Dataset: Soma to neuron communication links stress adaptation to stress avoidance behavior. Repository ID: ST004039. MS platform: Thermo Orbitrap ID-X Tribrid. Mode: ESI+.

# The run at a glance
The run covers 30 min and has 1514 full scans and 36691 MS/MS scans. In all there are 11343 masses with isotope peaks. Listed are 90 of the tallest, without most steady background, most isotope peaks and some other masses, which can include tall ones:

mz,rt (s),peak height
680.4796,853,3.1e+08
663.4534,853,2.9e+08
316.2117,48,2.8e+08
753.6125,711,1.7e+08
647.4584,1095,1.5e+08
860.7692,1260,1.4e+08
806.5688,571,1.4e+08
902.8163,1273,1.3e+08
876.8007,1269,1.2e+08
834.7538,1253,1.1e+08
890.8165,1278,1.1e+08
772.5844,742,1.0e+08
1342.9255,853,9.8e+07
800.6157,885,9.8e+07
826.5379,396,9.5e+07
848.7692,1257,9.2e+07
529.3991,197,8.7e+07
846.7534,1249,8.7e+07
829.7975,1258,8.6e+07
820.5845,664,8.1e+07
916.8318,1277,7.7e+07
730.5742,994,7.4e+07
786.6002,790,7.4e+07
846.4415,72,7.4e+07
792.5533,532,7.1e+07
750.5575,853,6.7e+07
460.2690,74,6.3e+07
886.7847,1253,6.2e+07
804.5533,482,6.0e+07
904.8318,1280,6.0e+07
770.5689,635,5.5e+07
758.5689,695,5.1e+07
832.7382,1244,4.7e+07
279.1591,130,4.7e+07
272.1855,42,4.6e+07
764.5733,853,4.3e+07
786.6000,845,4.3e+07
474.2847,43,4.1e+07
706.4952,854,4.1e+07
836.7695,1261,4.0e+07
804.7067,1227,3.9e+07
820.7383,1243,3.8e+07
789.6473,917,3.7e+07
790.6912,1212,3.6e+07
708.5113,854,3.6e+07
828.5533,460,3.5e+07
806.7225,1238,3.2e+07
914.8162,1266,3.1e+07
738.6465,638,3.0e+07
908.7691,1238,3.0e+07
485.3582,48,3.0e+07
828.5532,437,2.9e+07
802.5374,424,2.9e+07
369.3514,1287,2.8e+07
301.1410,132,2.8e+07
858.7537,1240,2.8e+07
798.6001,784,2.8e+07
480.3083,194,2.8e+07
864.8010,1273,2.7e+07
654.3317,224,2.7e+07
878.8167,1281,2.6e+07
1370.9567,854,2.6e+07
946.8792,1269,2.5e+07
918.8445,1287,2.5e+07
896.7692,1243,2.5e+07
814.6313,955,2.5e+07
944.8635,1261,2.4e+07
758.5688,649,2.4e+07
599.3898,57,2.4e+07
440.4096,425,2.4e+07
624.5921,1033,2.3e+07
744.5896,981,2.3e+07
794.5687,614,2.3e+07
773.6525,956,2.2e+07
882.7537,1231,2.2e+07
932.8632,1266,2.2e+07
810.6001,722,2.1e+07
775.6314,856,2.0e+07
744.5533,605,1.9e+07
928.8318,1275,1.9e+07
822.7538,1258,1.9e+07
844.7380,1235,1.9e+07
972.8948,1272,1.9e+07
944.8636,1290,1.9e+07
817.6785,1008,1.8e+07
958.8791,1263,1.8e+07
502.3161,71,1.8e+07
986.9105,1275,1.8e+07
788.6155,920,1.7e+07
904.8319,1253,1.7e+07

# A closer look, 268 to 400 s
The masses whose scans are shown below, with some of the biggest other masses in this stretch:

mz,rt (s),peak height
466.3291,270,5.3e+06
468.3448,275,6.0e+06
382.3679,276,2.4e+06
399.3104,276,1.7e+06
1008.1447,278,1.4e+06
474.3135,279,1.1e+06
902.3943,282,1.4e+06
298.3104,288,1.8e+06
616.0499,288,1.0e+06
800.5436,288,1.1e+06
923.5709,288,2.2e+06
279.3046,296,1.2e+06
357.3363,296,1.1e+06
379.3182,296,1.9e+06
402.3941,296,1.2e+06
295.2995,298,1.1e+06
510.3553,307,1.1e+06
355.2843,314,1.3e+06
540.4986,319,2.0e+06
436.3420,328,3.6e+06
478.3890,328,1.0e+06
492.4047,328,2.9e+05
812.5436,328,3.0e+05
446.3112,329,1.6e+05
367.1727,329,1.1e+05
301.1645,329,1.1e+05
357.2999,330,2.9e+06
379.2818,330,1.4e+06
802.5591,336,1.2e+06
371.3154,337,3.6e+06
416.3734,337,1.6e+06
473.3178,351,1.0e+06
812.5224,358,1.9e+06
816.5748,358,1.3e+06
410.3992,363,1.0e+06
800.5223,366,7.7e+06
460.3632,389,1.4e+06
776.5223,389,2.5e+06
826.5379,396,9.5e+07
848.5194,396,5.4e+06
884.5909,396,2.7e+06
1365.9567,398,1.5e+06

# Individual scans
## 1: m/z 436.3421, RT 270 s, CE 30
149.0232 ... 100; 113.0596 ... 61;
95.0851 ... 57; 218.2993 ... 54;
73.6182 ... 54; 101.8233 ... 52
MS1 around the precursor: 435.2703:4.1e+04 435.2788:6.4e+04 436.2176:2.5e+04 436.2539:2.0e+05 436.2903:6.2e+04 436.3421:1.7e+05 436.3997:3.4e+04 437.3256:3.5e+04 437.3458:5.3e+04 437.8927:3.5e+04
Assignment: Composition C26H46NO4+; not identified further. Likely class: Benzene and substituted derivatives. The spectrum may be mixed.
Assigned peaks: m/z 95.0851 C7H11+; m/z 113.0596 C6H9O2+; m/z 149.0232 C8H5O3+

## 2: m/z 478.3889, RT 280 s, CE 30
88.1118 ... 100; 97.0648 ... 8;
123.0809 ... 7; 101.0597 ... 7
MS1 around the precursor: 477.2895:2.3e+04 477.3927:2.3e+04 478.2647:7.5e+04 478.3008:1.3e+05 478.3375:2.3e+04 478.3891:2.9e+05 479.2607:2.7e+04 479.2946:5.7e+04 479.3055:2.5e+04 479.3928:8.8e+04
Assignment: Composition C29H52NO4+; not identified further. Likely class: Steroids and steroid derivatives.
Assigned peaks: m/z 88.1118 C5H14N+; m/z 97.0648 C6H9O+; m/z 101.0597 C5H9O2+; m/z 123.0809 C8H11O+

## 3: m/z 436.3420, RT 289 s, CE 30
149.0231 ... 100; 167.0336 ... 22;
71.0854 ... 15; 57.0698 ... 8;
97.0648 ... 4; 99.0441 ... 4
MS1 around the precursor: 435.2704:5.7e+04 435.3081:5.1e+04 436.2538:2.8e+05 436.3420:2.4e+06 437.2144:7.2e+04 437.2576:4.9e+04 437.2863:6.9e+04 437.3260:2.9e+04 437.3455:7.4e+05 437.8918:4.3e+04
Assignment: Ion C26H46NO4+, likely [M+NH4]+ of C26H42O4; structure open. Likely class: Benzene and substituted derivatives.
Assigned peaks: m/z 57.0698 C4H9+; m/z 71.0854 C5H11+; m/z 97.0648 C6H9O+; m/z 99.0441 C5H7O2+; m/z 149.0231 C8H5O3+; m/z 167.0336 C8H7O4+
Structure candidates for C26H42O4 [M+NH4]+, most likely first: 11% Dinonyl phthalate, CCCCCCCCCOC(=O)c1ccccc1C(=O)OCCCCCCCCC; 5% Octyl decyl phthalate, CCCCCCCCCCOC(=O)c1ccccc1C(=O)OCCCCCCCC; 4% 1-O-heptyl 2-O-undecyl benzene-1,2-dicarboxylate, CCCCCCCCCCCOC(=O)c1ccccc1C(=O)OCCCCCCC; 3% bis(2-ethylheptyl) benzene-1,2-dicarboxylate, CCCCCC(CC)COC(=O)c1ccccc1C(=O)OCC(CC)CCCCC; 77% other

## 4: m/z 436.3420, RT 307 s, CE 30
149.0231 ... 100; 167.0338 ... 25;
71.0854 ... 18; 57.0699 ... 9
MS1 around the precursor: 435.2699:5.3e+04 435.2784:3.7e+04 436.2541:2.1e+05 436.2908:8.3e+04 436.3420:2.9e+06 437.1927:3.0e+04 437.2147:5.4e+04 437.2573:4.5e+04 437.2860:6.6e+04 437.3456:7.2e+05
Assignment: Ion C26H46NO4+, likely [M+NH4]+ of C26H42O4; structure open. Likely class: Benzene and substituted derivatives.
Assigned peaks: m/z 57.0699 C4H9+; m/z 71.0854 C5H11+; m/z 149.0231 C8H5O3+; m/z 167.0338 C8H7O4+
Structure candidates for C26H42O4 [M+NH4]+, most likely first: 11% Dinonyl phthalate, CCCCCCCCCOC(=O)c1ccccc1C(=O)OCCCCCCCCC; 5% Octyl decyl phthalate, CCCCCCCCCCOC(=O)c1ccccc1C(=O)OCCCCCCCC; 4% 1-O-heptyl 2-O-undecyl benzene-1,2-dicarboxylate, CCCCCCCCCCCOC(=O)c1ccccc1C(=O)OCCCCCCC; 3% bis(2-ethylheptyl) benzene-1,2-dicarboxylate, CCCCCC(CC)COC(=O)c1ccccc1C(=O)OCC(CC)CCCCC; 77% other

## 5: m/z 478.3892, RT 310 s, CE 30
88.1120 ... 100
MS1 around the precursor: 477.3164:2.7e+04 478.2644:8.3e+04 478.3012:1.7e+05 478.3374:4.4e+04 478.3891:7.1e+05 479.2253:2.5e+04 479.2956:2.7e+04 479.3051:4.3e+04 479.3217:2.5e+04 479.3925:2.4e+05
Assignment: Tentative composition C29H52NO4+.
Assigned peaks: m/z 88.1120 C5H14N+

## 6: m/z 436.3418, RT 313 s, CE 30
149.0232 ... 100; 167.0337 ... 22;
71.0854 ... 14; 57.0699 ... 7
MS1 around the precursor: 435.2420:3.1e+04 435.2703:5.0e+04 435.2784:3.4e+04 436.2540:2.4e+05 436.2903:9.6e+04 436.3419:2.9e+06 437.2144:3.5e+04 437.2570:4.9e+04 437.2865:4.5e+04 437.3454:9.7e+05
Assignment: Ion C26H46NO4+, likely [M+NH4]+ of C26H42O4; structure open. Likely class: Benzene and substituted derivatives.
Assigned peaks: m/z 57.0699 C4H9+; m/z 71.0854 C5H11+; m/z 149.0232 C8H5O3+; m/z 167.0337 C8H7O4+
Structure candidates for C26H42O4 [M+NH4]+, most likely first: 11% Dinonyl phthalate, CCCCCCCCCOC(=O)c1ccccc1C(=O)OCCCCCCCCC; 5% Octyl decyl phthalate, CCCCCCCCCCOC(=O)c1ccccc1C(=O)OCCCCCCCC; 4% 1-O-heptyl 2-O-undecyl benzene-1,2-dicarboxylate, CCCCCCCCCCCOC(=O)c1ccccc1C(=O)OCCCCCCC; 3% bis(2-ethylheptyl) benzene-1,2-dicarboxylate, CCCCCC(CC)COC(=O)c1ccccc1C(=O)OCC(CC)CCCCC; 77% other

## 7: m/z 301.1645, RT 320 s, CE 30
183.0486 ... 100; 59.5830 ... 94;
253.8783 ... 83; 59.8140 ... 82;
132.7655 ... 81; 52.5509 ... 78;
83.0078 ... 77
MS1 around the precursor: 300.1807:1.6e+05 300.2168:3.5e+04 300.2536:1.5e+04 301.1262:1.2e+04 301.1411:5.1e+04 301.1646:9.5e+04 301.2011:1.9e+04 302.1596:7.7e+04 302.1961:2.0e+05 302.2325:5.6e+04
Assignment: Tentative composition C15H25O6+. Another ion of the same compound would help confirm this. Much of the strong signal is not assigned to this ion.

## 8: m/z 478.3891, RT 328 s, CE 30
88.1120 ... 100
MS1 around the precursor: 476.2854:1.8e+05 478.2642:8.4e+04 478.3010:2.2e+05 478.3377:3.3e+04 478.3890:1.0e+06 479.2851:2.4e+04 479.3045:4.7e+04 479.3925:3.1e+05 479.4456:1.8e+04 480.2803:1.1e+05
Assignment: Tentative composition C29H52NO4+.
Assigned peaks: m/z 88.1120 C5H14N+

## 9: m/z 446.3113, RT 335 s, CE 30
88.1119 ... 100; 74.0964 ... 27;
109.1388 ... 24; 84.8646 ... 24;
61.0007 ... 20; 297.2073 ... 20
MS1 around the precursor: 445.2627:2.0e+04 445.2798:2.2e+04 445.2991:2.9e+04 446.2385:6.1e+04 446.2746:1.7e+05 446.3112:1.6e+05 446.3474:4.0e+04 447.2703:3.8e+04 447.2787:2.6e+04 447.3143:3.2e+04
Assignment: Ranked ion formulas (unconfirmed): C23H44NO7+, score 0.53. Assuming C23H44NO7+: peaks explained: 88.1119 C5H14N+, 74.0964 C4H12N+. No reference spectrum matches. The spectrum may be mixed.

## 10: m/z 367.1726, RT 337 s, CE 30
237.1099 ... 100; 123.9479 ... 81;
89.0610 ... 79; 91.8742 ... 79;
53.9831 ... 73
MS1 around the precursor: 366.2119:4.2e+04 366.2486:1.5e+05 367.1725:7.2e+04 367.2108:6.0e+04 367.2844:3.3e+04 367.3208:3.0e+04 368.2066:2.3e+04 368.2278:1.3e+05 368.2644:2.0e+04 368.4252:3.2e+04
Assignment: Tentative composition C17H28NaO7+. Another ion of the same compound would help confirm this. Much of the strong signal is not assigned to this ion. The spectrum may be mixed.

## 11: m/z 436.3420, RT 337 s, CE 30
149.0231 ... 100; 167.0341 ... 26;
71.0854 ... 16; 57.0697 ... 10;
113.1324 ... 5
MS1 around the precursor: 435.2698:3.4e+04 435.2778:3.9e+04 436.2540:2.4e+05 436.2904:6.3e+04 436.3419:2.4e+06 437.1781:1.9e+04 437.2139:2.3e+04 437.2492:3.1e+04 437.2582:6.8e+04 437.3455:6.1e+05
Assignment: Ion C26H46NO4+, likely [M+NH4]+ of C26H42O4; structure open. Likely class: Benzene and substituted derivatives.
Assigned peaks: m/z 57.0697 C4H9+; m/z 71.0854 C5H11+; m/z 113.1324 C8H17+; m/z 149.0231 C8H5O3+; m/z 167.0341 C8H7O4+
Structure candidates for C26H42O4 [M+NH4]+, most likely first: 11% Dinonyl phthalate, CCCCCCCCCOC(=O)c1ccccc1C(=O)OCCCCCCCCC; 5% Octyl decyl phthalate, CCCCCCCCCCOC(=O)c1ccccc1C(=O)OCCCCCCCC; 4% 1-O-heptyl 2-O-undecyl benzene-1,2-dicarboxylate, CCCCCCCCCCCOC(=O)c1ccccc1C(=O)OCCCCCCC; 3% bis(2-ethylheptyl) benzene-1,2-dicarboxylate, CCCCCC(CC)COC(=O)c1ccccc1C(=O)OCC(CC)CCCCC; 77% other

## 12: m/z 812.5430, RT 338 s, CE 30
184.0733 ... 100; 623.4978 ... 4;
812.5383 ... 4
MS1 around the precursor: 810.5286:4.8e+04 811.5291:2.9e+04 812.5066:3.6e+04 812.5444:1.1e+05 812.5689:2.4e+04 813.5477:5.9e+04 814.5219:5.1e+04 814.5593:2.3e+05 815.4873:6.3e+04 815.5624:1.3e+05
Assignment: Ion C44H79NO10P+, likely [M+H]+ of C44H78NO10P; structure open. Likely class: Glycerophospholipids.
Assigned peaks: m/z 184.0733 C5H15NO4P+; m/z 812.5383 C44H79NO10P+ precursor

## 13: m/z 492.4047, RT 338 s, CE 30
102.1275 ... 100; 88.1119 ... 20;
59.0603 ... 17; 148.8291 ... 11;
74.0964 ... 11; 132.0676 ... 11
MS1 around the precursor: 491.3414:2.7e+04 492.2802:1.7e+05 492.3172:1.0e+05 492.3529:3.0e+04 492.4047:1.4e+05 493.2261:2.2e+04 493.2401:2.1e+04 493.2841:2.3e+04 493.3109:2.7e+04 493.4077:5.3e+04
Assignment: Tentative composition C30H54NO4+. The spectrum may be mixed.
Assigned peaks: m/z 74.0964 C4H12N+; m/z 88.1119 C5H14N+; m/z 102.1275 C6H16N+

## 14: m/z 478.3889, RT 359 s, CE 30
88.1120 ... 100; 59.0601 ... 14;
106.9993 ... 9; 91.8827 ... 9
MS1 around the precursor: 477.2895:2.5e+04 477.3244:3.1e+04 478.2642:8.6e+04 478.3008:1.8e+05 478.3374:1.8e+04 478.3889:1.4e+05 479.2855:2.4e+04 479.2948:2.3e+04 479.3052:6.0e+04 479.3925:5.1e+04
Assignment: Tentative composition C29H52NO4+. A better scan would help confirm this. The spectrum may be mixed.
Assigned peaks: m/z 88.1120 C5H14N+

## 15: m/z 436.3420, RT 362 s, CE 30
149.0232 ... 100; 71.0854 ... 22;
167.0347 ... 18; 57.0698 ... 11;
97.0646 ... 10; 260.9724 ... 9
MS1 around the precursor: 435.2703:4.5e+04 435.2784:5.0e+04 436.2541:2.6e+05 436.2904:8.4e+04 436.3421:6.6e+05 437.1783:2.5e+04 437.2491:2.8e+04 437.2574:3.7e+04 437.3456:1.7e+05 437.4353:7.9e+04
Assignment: Ion C26H46NO4+, likely [M+NH4]+ of C26H42O4; structure open. Likely class: Benzene and substituted derivatives.
Assigned peaks: m/z 57.0698 C4H9+; m/z 71.0854 C5H11+; m/z 97.0646 C6H9O+; m/z 149.0232 C8H5O3+
Structure candidates for C26H42O4 [M+NH4]+, most likely first: 11% Dinonyl phthalate, CCCCCCCCCOC(=O)c1ccccc1C(=O)OCCCCCCCCC; 5% Octyl decyl phthalate, CCCCCCCCCCOC(=O)c1ccccc1C(=O)OCCCCCCCC; 4% 1-O-heptyl 2-O-undecyl benzene-1,2-dicarboxylate, CCCCCCCCCCCOC(=O)c1ccccc1C(=O)OCCCCCCC; 3% bis(2-ethylheptyl) benzene-1,2-dicarboxylate, CCCCCC(CC)COC(=O)c1ccccc1C(=O)OCC(CC)CCCCC; 77% other

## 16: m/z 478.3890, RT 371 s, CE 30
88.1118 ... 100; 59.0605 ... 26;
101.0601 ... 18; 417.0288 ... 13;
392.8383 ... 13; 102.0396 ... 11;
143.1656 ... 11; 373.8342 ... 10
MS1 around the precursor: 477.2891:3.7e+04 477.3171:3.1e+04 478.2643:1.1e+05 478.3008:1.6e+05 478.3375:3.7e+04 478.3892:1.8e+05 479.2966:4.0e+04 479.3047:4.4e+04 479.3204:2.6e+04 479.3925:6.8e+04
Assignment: Tentative composition C29H52NO4+. The spectrum may be mixed.
Assigned peaks: m/z 88.1118 C5H14N+; m/z 101.0601 C5H9O2+

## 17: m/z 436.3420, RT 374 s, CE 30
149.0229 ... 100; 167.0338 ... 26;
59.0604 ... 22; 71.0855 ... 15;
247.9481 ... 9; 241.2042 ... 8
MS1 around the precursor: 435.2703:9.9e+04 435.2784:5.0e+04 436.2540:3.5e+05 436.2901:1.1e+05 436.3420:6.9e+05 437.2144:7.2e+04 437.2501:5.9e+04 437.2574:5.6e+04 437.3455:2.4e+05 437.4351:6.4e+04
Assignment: Ion C26H46NO4+, likely [M+NH4]+ of C26H42O4; structure open. Likely class: Benzene and substituted derivatives.
Assigned peaks: m/z 71.0855 C5H11+; m/z 149.0229 C8H5O3+; m/z 167.0338 C8H7O4+

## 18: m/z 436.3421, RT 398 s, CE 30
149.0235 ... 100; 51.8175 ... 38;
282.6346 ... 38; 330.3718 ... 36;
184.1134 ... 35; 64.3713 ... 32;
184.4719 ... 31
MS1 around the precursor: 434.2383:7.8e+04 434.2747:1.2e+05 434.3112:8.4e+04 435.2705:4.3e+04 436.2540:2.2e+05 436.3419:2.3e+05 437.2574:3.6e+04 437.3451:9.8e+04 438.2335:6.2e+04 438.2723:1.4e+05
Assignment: Tentative composition C26H46NO4+. Much of the strong signal is not assigned to this ion.

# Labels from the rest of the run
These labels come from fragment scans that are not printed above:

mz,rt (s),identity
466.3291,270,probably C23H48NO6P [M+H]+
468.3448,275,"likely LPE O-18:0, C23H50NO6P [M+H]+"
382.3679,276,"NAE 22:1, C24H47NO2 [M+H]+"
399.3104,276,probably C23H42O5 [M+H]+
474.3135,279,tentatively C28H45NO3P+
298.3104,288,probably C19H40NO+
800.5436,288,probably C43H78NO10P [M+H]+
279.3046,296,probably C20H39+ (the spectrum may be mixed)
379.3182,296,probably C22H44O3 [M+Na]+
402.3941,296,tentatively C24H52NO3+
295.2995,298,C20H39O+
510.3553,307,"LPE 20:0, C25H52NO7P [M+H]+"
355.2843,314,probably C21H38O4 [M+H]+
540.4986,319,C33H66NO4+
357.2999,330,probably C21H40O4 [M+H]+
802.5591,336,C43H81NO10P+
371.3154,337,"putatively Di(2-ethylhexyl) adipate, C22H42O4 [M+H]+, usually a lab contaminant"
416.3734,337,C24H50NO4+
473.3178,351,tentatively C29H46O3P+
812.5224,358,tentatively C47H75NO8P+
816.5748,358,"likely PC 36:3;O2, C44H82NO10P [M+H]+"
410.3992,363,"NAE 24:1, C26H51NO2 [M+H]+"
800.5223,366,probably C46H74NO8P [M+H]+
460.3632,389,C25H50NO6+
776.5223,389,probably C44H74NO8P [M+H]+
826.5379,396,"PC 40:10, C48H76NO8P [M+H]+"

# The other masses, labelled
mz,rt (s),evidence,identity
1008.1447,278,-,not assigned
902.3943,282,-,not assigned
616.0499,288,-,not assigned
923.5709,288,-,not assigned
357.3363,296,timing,probably [M+H]+ of the molecule that gives 379.3182 (C22H44O3)
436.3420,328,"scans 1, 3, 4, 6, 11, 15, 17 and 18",probably C26H42O4 [M+NH4]+
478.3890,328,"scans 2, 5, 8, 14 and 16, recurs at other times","C29H52NO4+ (perhaps background, or a peak's tail)"
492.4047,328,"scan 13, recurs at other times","tentatively C30H54NO4+ (the spectrum may be mixed) (perhaps background, or a peak's tail)"
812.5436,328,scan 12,probably C44H78NO10P [M+H]+
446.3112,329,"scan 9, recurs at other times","not assigned (perhaps background, or a peak's tail)"
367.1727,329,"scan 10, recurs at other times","tentatively C17H28NaO7+ (the spectrum may be mixed) (perhaps background, or a peak's tail)"
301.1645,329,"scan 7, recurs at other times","tentatively C15H25O6+ (the spectrum may be mixed) (perhaps background, or a peak's tail)"
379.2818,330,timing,probably [M+Na]+ of the molecule that gives 357.2999 (C21H40O4)
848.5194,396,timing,probably [M+Na]+ of the molecule that gives 826.5379 (PC 40:10)
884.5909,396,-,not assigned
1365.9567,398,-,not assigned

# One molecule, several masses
- At 296 s, 2 masses probably come from one molecule, C22H44O3: 379.3182 [M+Na]+ and 357.3363 [M+H]+.
- At 330 s, 2 masses probably come from one molecule, C21H40O4: 357.2999 [M+H]+ and 379.2818 [M+Na]+.
- At 396 s, 2 masses probably come from one molecule, PC 40:10 (C48H76NO8P): 826.5379 [M+H]+ and 848.5194 [M+Na]+.